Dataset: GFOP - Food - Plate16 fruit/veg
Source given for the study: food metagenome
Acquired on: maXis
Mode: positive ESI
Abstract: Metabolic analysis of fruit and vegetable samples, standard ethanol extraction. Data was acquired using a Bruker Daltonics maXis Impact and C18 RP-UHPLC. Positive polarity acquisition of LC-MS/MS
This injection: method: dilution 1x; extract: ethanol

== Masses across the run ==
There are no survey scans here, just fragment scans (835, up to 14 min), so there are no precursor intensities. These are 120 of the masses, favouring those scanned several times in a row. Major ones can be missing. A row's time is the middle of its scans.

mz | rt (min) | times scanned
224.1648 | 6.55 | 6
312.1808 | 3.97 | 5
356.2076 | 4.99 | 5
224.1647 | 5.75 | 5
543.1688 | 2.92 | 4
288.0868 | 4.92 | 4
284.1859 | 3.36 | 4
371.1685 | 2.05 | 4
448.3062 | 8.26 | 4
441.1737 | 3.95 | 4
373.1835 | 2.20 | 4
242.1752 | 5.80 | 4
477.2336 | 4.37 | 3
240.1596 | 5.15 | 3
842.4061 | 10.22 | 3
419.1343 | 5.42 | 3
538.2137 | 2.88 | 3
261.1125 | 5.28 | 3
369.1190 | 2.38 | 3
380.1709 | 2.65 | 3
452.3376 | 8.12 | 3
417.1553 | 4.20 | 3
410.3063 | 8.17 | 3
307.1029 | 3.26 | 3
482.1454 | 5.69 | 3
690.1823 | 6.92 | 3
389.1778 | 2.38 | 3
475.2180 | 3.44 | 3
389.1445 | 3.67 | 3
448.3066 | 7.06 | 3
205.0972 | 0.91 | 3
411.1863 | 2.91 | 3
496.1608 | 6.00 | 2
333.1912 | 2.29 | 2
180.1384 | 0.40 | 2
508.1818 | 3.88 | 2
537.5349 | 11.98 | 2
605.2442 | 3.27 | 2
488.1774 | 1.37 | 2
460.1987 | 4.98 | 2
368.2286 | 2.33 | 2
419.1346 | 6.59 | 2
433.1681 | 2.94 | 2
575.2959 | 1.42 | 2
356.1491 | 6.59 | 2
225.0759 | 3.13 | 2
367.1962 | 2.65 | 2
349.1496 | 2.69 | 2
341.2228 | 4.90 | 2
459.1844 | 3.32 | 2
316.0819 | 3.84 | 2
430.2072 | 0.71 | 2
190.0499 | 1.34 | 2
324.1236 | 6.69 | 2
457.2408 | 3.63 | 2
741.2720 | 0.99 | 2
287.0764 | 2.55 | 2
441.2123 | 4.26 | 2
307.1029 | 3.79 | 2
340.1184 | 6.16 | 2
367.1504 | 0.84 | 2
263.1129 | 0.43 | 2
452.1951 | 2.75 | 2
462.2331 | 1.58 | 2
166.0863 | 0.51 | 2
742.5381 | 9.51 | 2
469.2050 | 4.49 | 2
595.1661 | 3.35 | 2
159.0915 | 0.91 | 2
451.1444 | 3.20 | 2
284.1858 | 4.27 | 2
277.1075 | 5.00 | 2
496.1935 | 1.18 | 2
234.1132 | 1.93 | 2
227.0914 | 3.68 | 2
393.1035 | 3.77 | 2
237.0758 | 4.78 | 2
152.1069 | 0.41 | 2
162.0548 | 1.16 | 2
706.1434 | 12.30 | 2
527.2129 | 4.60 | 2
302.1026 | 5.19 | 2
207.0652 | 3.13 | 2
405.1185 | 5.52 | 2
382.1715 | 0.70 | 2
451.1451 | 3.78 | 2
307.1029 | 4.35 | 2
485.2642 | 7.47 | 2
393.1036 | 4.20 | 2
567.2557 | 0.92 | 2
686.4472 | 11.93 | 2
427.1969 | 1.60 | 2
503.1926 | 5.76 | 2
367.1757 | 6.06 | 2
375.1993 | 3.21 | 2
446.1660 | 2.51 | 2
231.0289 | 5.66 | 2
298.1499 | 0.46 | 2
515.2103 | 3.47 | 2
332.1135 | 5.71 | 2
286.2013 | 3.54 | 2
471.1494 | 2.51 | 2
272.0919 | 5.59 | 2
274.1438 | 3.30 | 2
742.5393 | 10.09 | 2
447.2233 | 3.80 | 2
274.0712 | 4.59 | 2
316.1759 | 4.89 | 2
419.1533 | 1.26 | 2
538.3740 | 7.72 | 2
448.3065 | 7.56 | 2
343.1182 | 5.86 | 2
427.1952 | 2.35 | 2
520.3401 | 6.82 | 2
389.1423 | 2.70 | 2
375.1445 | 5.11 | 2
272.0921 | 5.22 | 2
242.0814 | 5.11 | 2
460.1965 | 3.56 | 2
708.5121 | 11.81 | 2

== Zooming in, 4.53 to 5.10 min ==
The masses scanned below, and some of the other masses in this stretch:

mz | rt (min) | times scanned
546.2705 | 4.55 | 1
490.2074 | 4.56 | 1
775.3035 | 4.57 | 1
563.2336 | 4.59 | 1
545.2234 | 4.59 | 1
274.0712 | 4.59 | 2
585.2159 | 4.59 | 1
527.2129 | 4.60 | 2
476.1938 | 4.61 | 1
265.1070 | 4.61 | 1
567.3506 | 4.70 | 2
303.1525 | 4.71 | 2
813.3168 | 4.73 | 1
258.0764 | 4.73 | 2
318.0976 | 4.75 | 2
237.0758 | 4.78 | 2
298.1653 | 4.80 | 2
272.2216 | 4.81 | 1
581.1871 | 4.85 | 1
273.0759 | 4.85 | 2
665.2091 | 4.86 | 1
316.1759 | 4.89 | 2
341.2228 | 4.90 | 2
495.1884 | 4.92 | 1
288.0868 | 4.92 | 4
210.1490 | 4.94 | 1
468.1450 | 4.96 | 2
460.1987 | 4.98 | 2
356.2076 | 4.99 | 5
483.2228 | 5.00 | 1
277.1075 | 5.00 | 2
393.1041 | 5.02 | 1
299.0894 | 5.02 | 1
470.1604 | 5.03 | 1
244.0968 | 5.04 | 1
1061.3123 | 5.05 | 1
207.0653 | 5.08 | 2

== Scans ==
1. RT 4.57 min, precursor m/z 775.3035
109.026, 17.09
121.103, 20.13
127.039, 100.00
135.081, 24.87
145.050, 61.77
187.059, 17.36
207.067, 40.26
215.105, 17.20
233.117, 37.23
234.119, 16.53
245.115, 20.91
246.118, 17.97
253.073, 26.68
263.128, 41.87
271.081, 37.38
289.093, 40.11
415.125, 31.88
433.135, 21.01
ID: Small ions: 145.050 C6H9O4+, 135.081 C9H11O+, 127.039 C6H7O3+.

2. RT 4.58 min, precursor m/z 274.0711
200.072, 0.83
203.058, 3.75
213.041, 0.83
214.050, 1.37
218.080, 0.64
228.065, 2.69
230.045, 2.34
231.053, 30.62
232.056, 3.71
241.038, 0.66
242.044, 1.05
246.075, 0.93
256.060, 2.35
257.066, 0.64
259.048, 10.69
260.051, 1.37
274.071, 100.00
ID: Likely formula C14H11NO5 ([M+H]+, ion C14H12NO5+). Estimated probability 0.99.
Peak formulas, by exact mass:
  203.058 C11H9NO3+•
  214.050 C12H8NO3+ loss of C2H4O2
  228.065 C13H10NO3+ loss of CH2O2
  230.045 C12H8NO4+ loss of C2H4O
  231.053 C12H9NO4+•
  256.060 C14H10NO4+ loss of H2O
  259.048 C13H9NO5+•
  274.071 C14H12NO5+ (precursor)

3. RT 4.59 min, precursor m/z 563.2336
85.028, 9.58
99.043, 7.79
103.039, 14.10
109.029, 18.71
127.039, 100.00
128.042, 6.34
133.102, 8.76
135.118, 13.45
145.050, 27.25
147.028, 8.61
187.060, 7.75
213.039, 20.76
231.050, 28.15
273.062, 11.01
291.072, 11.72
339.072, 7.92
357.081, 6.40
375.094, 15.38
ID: Likely formula C25H38O14 ([M+H]+, ion C25H39O14+). Estimated probability 0.95.
Peak formulas, by exact mass:
  85.028 C4H5O2+
  99.043 C5H7O2+
  103.039 C4H7O3+
  109.029 C6H5O2+
  127.039 C6H7O3+
  133.102 C10H13+
  135.118 C10H15+
  145.050 C6H9O4+
  147.028 C5H7O5+
  187.060 C8H11O5+
  213.039 C9H9O6+
  231.050 C9H11O7+
  291.072 C11H15O9+
  357.081 C15H17O10+

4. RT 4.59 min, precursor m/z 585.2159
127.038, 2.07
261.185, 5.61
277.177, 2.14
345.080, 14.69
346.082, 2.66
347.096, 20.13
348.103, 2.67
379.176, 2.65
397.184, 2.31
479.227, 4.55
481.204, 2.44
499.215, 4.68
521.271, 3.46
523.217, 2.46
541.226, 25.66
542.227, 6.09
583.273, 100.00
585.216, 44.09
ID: Elutes with scan 3, and the two masses fit one molecule, C25H38O14, as [M+H]+ there and [M+Na]+ here. So this ion is probably C25H38NaO14+.

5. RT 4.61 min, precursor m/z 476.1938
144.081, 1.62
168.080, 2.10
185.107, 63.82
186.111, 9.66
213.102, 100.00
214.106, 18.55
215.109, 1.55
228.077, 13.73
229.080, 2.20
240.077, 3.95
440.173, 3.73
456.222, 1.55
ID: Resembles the [M+H]+ spectrum of Scequinadoline I (CC(C)C1(O)NC(=O)C(CC2(O)c3ccccc3N3C(=O)C(C)(C)NC32)n2c1nc1ccccc1c2=O, m/z 504.2241); the precursor differs by -C2H4. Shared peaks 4, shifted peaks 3. Ion C25H26N5O5+, neutral C25H25N5O5. The formula is firmer than the structure.
Peak formulas, by exact mass:
  144.081 C10H10N+
  168.080 C12H10N+
  185.107 C12H13N2+
  213.102 C13H13N2O+
  228.077 C12H10N3O2+
  240.077 C13H10N3O2+
  440.173 C25H22N5O3+ loss of 2 H2O

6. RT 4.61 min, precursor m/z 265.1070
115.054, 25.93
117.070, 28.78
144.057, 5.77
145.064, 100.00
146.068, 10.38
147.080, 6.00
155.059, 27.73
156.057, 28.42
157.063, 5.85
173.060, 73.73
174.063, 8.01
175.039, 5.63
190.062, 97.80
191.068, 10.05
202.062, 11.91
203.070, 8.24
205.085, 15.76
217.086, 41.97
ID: Composition C14H17O5+; not identified further. Estimated probability 0.97.
Peak formulas, by exact mass:
  115.054 C9H7+
  117.070 C9H9+
  145.064 C10H9O+
  147.080 C10H11O+
  156.057 C11H8O+•
  173.060 C11H9O2+ loss of C3H8O3
  175.039 C10H7O3+ loss of C4H10O2
  190.062 C11H10O3+•
  202.062 C12H10O3+•
  203.070 C12H11O3+ loss of C2H6O2
  205.085 C12H13O3+ loss of C2H4O2
  217.086 C13H13O3+ loss of CH4O2
Possible structures (probability):
  6% COC(=O)C=CC=Cc1cc(OC)c(O)c(OC)c1 as [M+H]+
  5% COc1cc(C2OCC3C(O)OCC23)cc(OC)c1O as [M+H-H2O]+
  89% none of these

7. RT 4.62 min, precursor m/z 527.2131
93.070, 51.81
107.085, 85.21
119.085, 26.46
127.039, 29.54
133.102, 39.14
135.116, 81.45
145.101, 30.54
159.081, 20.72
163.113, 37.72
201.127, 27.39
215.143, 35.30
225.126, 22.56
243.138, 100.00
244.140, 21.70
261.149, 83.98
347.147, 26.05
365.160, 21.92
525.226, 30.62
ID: Tentative composition C25H35O12+. Estimated probability 0.70.
Peak formulas, by exact mass:
  93.070 C7H9+
  107.085 C8H11+
  119.085 C9H11+
  127.039 C6H7O3+
  133.102 C10H13+
  135.116 C10H15+
  145.101 C11H13+
  159.081 C11H11O+
  201.127 C14H17O+
  215.143 C15H19O+
  225.126 C16H17O+
  243.138 C16H19O2+
  261.149 C16H21O3+
  365.160 C19H25O7+

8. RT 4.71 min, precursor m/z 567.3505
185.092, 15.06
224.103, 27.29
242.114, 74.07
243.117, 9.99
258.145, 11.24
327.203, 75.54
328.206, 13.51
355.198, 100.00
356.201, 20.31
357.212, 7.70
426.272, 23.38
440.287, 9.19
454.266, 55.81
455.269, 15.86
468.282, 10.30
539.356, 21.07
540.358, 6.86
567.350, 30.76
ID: Likely formula C27H46N6O7 ([M+H]+, ion C27H47N6O7+). Estimated probability 1.00. Likely class: Carboxylic acids and derivatives.
Peak formulas, by exact mass:
  185.092 C8H13N2O3+
  224.103 C10H14N3O3+
  242.114 C10H16N3O4+
  258.145 C11H20N3O4+
  327.203 C15H27N4O4+
  355.198 C16H27N4O5+
  357.212 C16H29N4O5+
  440.287 C21H38N5O5+
  454.266 C21H36N5O6+
  468.282 C22H38N5O6+ loss of C5H9NO
  539.356 C26H47N6O6+ loss of CO
  567.350 C27H47N6O7+ (precursor)
Possible structures for C27H46N6O7 [M+H]+ (probability):
  9% Cyclo(glycylleucylvalylleucylprolylseryl), CC(C)CC1N=C(O)C(C(C)C)N=C(O)C(CC(C)C)N=C(O)CN=C(O)C(CO)N=C(O)C2CCCN2C1=O
  6% CCC(C)C1NC(=O)CNC(=O)C(CO)NC(=O)C2CCCN2C(=O)C(C(C)CC)NC(=O)C(C(C)C)NC1=O (in silico)
  85% none of these

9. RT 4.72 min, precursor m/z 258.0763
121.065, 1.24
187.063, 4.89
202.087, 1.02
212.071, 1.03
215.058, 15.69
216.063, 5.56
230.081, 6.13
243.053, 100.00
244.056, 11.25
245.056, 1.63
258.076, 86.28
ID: Likely formula C14H11NO4 ([M+H]+, ion C14H12NO4+). Estimated probability 0.91.
Peak formulas, by exact mass:
  215.058 C12H9NO3+•
  230.081 C13H12NO3+ loss of CO
  243.053 C13H9NO4+•
  258.076 C14H12NO4+ (precursor)

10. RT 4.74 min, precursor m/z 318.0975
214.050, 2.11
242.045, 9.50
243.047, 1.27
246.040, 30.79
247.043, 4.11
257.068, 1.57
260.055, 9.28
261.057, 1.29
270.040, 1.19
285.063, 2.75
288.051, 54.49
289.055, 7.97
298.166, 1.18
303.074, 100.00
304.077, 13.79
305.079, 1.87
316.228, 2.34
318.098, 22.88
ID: Likely formula C16H15NO6 ([M+H]+, ion C16H16NO6+). Estimated probability 0.99.
Peak formulas, by exact mass:
  242.045 C13H8NO4+ loss of C3H8O2
  246.040 C12H8NO5+ loss of C4H8O
  260.055 C13H10NO5+ loss of C3H6O
  288.051 C14H10NO6+ loss of C2H6
  303.074 C15H13NO6+•
  318.098 C16H16NO6+ (precursor)

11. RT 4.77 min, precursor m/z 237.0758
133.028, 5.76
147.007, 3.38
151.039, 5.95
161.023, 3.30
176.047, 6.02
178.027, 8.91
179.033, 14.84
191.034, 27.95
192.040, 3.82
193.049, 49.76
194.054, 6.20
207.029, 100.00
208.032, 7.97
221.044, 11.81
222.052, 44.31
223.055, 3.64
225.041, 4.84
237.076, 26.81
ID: Likely formula C12H12O5 ([M+H]+, ion C12H13O5+). Estimated probability 1.00. Likely class: Coumarins and derivatives.
Peak formulas, by exact mass:
  133.028 C8H5O2+
  151.039 C8H7O3+ loss of C4H6O2
  179.033 C9H7O4+ loss of C3H6O
  191.034 C10H7O4+ loss of C2H6O
  193.049 C10H9O4+ loss of C2H4O
  207.029 C10H7O5+ loss of C2H6
  221.044 C11H9O5+ loss of CH4
  222.052 C11H10O5+•
  237.076 C12H13O5+ (precursor)
Possible structures for C12H12O5 [M+H]+ (probability):
  26% 5,7,8-Trimethoxycoumarin, COc1cc(OC)c2ccc(=O)oc2c1OC
  14% 5,6,7-Trimethoxycoumarin, COc1cc2oc(=O)ccc2c(OC)c1OC
  3% 5,6,7-trimethoxyisochromen-1-one, COc1cc2c(=O)occc2c(OC)c1OC
  57% none of these

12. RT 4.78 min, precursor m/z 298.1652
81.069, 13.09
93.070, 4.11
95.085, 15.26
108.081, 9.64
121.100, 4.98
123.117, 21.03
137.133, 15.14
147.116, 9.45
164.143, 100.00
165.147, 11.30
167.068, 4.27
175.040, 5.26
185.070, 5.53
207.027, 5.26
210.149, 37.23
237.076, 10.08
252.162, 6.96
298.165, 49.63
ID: Precursor loses C8H13NO5 to 95.085. Tentative formulas, best first: C15H24NO5+, score 0.80. Top candidate: [M+H]+ of C15H23NO5. Assuming C15H24NO5+: assigned ions: 210.149 C12H20NO2+, 164.143 C11H18N+, 147.116 C11H15+, 123.117 C9H15+, 108.081 C7H10N+, 95.085 C7H11+, 93.070 C7H9+, 81.069 C6H9+.

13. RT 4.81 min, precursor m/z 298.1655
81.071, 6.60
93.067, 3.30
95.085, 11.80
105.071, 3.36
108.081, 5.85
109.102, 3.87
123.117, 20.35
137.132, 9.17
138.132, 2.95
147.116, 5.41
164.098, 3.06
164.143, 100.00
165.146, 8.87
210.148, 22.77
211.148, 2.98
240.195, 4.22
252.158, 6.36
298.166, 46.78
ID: Precursor loses C8H13NO5 to 95.085. Tentative formulas, best first: C15H24NO5+, score 0.91. Top candidate: [M+H]+ of C15H23NO5. Assuming C15H24NO5+: fragment formulas: 252.158 C14H22NO3+, 210.148 C12H20NO2+, 164.143 C11H18N+, 147.116 C11H15+, 137.132 C10H17+, 123.117 C9H15+, 108.081 C7H10N+, 95.085 C7H11+.

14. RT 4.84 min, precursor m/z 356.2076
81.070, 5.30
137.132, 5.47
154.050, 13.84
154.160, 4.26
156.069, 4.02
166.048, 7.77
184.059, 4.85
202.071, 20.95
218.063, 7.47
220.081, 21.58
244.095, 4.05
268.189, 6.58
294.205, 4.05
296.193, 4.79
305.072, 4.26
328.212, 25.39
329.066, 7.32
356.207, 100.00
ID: Precursor loses CO to 328.212. Tentative formulas, best first: C18H30NO6+, score 0.61. Assuming C18H30NO6+: peaks explained: 328.212 C17H30NO5+, 220.081 C8H14NO6+, 202.071 C8H12NO5+, 154.050 C7H8NO3+, 137.132 C10H17+, 81.070 C6H9+.

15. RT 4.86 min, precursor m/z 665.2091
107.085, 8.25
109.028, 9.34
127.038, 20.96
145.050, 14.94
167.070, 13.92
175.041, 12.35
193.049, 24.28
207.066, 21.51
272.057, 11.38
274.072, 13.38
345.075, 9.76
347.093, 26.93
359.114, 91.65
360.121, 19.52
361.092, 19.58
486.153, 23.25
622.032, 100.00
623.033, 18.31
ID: Tentative composition C31H37O16+.

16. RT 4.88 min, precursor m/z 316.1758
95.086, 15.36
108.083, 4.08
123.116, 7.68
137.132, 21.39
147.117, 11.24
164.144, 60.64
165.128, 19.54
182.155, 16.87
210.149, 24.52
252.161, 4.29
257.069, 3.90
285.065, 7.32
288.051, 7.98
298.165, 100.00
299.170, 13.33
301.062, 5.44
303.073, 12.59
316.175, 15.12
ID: Tentative composition C15H26NO6+. Estimated probability 0.59.
Peak formulas, by exact mass:
  95.086 C7H11+
  137.132 C10H17+
  147.117 C11H15+
  164.144 C11H18N+
  165.128 C11H17O+
  210.149 C12H20NO2+
  298.165 C15H24NO5+ loss of H2O
  316.175 C15H26NO6+ (precursor)

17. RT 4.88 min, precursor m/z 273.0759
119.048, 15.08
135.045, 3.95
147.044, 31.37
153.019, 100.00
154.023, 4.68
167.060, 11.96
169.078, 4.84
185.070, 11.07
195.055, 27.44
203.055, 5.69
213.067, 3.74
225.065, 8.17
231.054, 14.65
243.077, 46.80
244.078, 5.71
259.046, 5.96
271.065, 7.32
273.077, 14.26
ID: [M+H]+ of C15H12O5; a weak lead is naringenin, O=C1CC(c2ccc(O)cc2)Oc2cc(O)cc(O)c21 or something close to it. Estimated probability 0.58.
Peak formulas, by exact mass:
  119.048 C8H7O+
  147.044 C9H7O2+
  153.019 C7H5O4+
  273.077 C15H13O5+ (precursor)
Possible structures for C15H12O5 [M+H]+ (probability):
  26% naringenin, O=C1CC(c2ccc(O)cc2)Oc2cc(O)cc(O)c21
  11% Naringenin chalcone, O=C(C=Cc1ccc(O)cc1)c1c(O)cc(O)cc1O
  63% none of these

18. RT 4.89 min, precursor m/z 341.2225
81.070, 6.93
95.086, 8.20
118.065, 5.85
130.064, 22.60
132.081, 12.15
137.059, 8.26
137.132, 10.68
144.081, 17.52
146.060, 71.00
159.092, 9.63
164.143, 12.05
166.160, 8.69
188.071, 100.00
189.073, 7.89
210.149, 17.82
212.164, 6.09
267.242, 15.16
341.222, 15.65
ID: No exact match. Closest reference: *NC(Cc1c[nH]c2ccccc12)C(=O)O with * = one 10:1 alkyl chain ([M+H]+ 343.2380), shifted by -2.0157 (-H2). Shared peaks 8, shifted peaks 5. That gives C21H28N2O2 ([M+H]+). Treat the relationship as a lead only.
Peak formulas, by exact mass:
  81.070 C6H9+
  95.086 C7H11+
  118.065 C8H8N+
  132.081 C9H10N+
  137.132 C10H17+
  144.081 C10H10N+
  146.060 C9H8NO+
  164.143 C11H18N+
  188.071 C11H10NO2+
  210.149 C12H20NO2+
  212.164 C12H22NO2+
  341.222 C21H29N2O2+ (precursor)

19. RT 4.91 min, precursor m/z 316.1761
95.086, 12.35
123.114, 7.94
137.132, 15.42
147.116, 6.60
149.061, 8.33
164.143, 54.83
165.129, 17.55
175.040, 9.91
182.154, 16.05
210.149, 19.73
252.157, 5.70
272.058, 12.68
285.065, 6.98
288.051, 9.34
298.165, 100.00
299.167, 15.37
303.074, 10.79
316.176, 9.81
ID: Tentative composition C15H26NO6+. Estimated probability 0.59.
Peak formulas, by exact mass:
  137.132 C10H17+
  147.116 C11H15+
  164.143 C11H18N+
  182.154 C11H20NO+
  210.149 C12H20NO2+
  298.165 C15H24NO5+ loss of H2O
  316.176 C15H26NO6+ (precursor)

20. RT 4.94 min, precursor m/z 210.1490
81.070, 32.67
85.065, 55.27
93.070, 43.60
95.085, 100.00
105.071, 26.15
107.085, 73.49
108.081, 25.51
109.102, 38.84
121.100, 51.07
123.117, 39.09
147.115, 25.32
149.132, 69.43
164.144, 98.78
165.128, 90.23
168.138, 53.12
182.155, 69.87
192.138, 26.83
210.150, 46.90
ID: Composition C12H20NO2+; not identified further. Estimated probability 0.99.
Peak formulas, by exact mass:
  81.070 C6H9+
  85.065 C5H9O+
  93.070 C7H9+
  95.085 C7H11+
  105.071 C8H9+
  107.085 C8H11+
  108.081 C7H10N+
  109.102 C8H13+
  121.100 C9H13+ loss of C3H7NO2
  123.117 C9H15+ loss of C3H5NO2
  149.132 C11H17+ loss of CH3NO2
  164.144 C11H18N+ loss of CH2O2
  165.128 C11H17O+ loss of CH3NO
  168.138 C10H18NO+ loss of C2H2O
  192.138 C12H18NO+ loss of H2O
  210.150 C12H20NO2+ (precursor)

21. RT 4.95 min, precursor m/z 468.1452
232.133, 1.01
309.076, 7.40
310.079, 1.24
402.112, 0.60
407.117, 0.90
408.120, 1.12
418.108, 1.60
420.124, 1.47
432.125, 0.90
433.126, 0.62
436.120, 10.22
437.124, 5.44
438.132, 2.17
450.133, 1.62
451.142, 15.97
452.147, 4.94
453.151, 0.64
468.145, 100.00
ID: Precursor loses H2O to 450.133. Tentative formulas, best first: C25H23FNO7+, score 0.47; C16H26N3O13+, score 0.15.

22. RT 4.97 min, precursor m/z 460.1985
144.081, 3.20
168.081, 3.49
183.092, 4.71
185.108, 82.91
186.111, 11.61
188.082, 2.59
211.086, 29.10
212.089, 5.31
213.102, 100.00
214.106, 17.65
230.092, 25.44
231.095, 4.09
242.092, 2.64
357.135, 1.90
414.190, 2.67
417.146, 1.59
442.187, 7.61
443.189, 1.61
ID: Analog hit: Scequinadoline I | CC(C)C1(O)NC(=O)C(CC2(O)c3ccccc3N3C(=O)C(C)(C)NC32)n2c1nc1ccccc1c2=O | [M+H-H2O]+ | delta -26.0157 | -C2H2. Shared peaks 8, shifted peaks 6. Ion formula C25H26N5O4+. The formula is firmer than the structure.
Peak formulas, by exact mass:
  144.081 C10H10N+
  168.081 C12H10N+
  183.092 C12H11N2+
  185.108 C12H13N2+
  211.086 C13H11N2O+
  213.102 C13H13N2O+
  230.092 C12H12N3O2+
  242.092 C13H12N3O2+
  357.135 C21H17N4O2+
  442.187 C25H24N5O3+ loss of H2O

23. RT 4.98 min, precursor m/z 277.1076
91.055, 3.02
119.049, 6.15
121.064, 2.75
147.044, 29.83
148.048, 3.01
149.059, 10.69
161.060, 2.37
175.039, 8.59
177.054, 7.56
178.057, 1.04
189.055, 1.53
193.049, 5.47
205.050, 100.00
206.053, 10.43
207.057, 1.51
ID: Likely formula C15H16O5 ([M+H]+, ion C15H17O5+). Estimated probability 0.96. Likely class: Coumarins and derivatives.
Peak formulas, by exact mass:
  119.049 C8H7O+
  147.044 C9H7O2+
  149.059 C9H9O2+
  175.039 C10H7O3+
  177.054 C10H9O3+
  193.049 C10H9O4+ loss of C5H8O
  205.050 C11H9O4+ loss of C4H8O

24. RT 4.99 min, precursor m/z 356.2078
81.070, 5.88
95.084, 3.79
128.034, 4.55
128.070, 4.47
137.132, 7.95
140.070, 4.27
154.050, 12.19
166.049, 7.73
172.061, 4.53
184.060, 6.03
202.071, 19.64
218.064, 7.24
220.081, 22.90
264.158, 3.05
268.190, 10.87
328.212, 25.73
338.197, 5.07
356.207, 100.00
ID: Tentative composition C18H30NO6+. A better scan would help confirm this. Estimated probability 0.68.
Peak formulas, by exact mass:
  81.070 C6H9+
  95.084 C7H11+
  128.034 C5H6NO3+
  128.070 C6H10NO2+
  137.132 C10H17+
  140.070 C7H10NO2+
  154.050 C7H8NO3+
  172.061 C7H10NO4+
  184.060 C8H10NO4+
  202.071 C8H12NO5+
  220.081 C8H14NO6+
  264.158 C15H22NO3+ loss of C3H8O3
  268.190 C15H26NO3+ loss of C3H4O3
  328.212 C17H30NO5+ loss of CO
  338.197 C18H28NO5+ loss of H2O
  356.207 C18H30NO6+ (precursor)

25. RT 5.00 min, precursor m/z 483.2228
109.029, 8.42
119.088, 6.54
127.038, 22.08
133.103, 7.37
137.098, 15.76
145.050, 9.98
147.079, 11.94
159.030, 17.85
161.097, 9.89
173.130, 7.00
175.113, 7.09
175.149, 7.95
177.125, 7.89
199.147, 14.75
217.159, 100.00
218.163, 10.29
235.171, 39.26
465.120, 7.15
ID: Likely formula C24H34O10 ([M+H]+, ion C24H35O10+). Another ion of the same compound would help confirm this. Estimated probability 0.83.
Peak formulas, by exact mass:
  109.029 C6H5O2+
  127.038 C6H7O3+
  145.050 C6H9O4+
  159.030 C6H7O5+
  161.097 C11H13O+
  175.149 C13H19+
  199.147 C15H19+
  217.159 C15H21O+

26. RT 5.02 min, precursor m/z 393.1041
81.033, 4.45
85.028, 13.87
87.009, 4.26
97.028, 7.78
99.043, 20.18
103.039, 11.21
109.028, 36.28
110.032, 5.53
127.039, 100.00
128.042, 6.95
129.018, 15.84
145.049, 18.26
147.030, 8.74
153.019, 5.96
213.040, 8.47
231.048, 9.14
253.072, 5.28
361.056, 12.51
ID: Composition C15H21O12+; not identified further. Estimated probability 0.98.
Peak formulas, by exact mass:
  81.033 C5H5O+
  85.028 C4H5O2+
  87.009 C3H3O3+
  97.028 C5H5O2+
  99.043 C5H7O2+
  103.039 C4H7O3+
  109.028 C6H5O2+
  127.039 C6H7O3+
  129.018 C5H5O4+
  145.049 C6H9O4+
  153.019 C7H5O4+

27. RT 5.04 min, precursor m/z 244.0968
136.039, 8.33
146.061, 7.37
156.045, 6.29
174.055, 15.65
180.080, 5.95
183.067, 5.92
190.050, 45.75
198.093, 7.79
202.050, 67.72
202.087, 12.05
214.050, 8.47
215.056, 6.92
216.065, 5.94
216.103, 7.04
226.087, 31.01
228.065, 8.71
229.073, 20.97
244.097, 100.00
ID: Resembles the [M+H]+ spectrum of Haplamine (COc1ccc2[nH]c(=O)c3c(c2c1)OC(C)(C)C=C3, m/z 258.1125); the precursor differs by -CH2. 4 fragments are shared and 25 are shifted. Likely C14H13NO3, observed as [M+H]+. Suggests one CH2 fewer (demethylated form or lower homolog). The link is tentative.
Peak formulas, by exact mass:
  136.039 C7H6NO2+
  146.061 C9H8NO+ loss of C5H6O2
  174.055 C10H8NO2+ loss of C4H6O
  190.050 C10H8NO3+ loss of C4H6
  202.050 C11H8NO3+ loss of C3H6
  202.087 C12H12NO2+ loss of C2H2O
  214.050 C12H8NO3+ loss of C2H6
  216.065 C12H10NO3+ loss of C2H4
  216.103 C13H14NO2+ loss of CO
  226.087 C14H12NO2+ loss of H2O
  228.065 C13H10NO3+ loss of CH4
  229.073 C13H11NO3+•
  244.097 C14H14NO3+ (precursor)

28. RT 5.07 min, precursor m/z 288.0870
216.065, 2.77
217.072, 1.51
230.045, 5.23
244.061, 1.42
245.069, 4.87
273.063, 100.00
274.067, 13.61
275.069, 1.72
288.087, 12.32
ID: Likely formula C15H13NO5 ([M+H]+, ion C15H14NO5+). Estimated probability 1.00.
Peak formulas, by exact mass:
  230.045 C12H8NO4+ loss of C3H6O
  273.063 C14H11NO5+•
  288.087 C15H14NO5+ (precursor)

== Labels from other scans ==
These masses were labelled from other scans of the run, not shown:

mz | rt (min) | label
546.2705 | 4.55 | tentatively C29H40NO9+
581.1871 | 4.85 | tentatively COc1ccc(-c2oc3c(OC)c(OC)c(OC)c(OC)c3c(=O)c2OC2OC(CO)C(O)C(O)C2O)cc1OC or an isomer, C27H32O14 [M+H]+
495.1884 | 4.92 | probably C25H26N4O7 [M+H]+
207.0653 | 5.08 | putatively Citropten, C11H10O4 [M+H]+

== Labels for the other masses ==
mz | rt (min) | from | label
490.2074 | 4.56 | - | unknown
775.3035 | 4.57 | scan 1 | unknown
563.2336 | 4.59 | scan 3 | probably C25H38O14 [M+H]+
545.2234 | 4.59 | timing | probably [M+H-H2O]+ of the molecule that gives 563.2336 (C25H38O14)
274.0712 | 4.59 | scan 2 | probably C14H11NO5 [M+H]+
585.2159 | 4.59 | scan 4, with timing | probably [M+Na]+ of the molecule that gives 563.2336 (C25H38O14)
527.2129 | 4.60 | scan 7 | tentatively C25H35O12+
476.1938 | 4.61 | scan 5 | probably C25H25N5O5 [M+H]+
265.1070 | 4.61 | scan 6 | C14H17O5+
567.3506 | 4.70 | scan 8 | probably C27H46N6O7 [M+H]+
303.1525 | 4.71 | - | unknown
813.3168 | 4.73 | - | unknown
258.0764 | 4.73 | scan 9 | probably C14H11NO4 [M+H]+
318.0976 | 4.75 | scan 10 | probably C16H15NO6 [M+H]+
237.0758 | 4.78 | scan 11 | probably C12H12O5 [M+H]+
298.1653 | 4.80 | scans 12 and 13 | unknown
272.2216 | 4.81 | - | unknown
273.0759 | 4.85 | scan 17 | tentatively naringenin or an isomer, C15H12O5 [M+H]+
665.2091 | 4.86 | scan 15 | tentatively C31H37O16+
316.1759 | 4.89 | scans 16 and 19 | tentatively C15H26NO6+
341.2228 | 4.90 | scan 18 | probably C21H28N2O2 [M+H]+
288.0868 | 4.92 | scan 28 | probably C15H13NO5 [M+H]+
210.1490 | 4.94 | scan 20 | C12H20NO2+
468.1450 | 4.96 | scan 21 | unknown
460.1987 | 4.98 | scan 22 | C25H26N5O4+
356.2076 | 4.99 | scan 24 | tentatively C18H30NO6+
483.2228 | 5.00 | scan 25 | probably C24H34O10 [M+H]+
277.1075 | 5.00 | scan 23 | probably C15H16O5 [M+H]+
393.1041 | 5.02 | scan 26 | C15H21O12+
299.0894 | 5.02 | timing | probably [M+Na]+ of the molecule that gives 277.1075 (C15H16O5)
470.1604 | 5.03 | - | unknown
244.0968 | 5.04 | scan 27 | probably C14H13NO3 [M+H]+
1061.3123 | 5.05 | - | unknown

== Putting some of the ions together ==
- At 4.59 min, 3 masses probably come from one molecule, C25H38O14: 563.2336 [M+H]+, 585.2159 [M+Na]+ and 545.2234 [M+H-H2O]+.
- At 5.00 min, 2 masses probably come from one molecule, C15H16O5: 277.1075 [M+H]+ and 299.0894 [M+Na]+.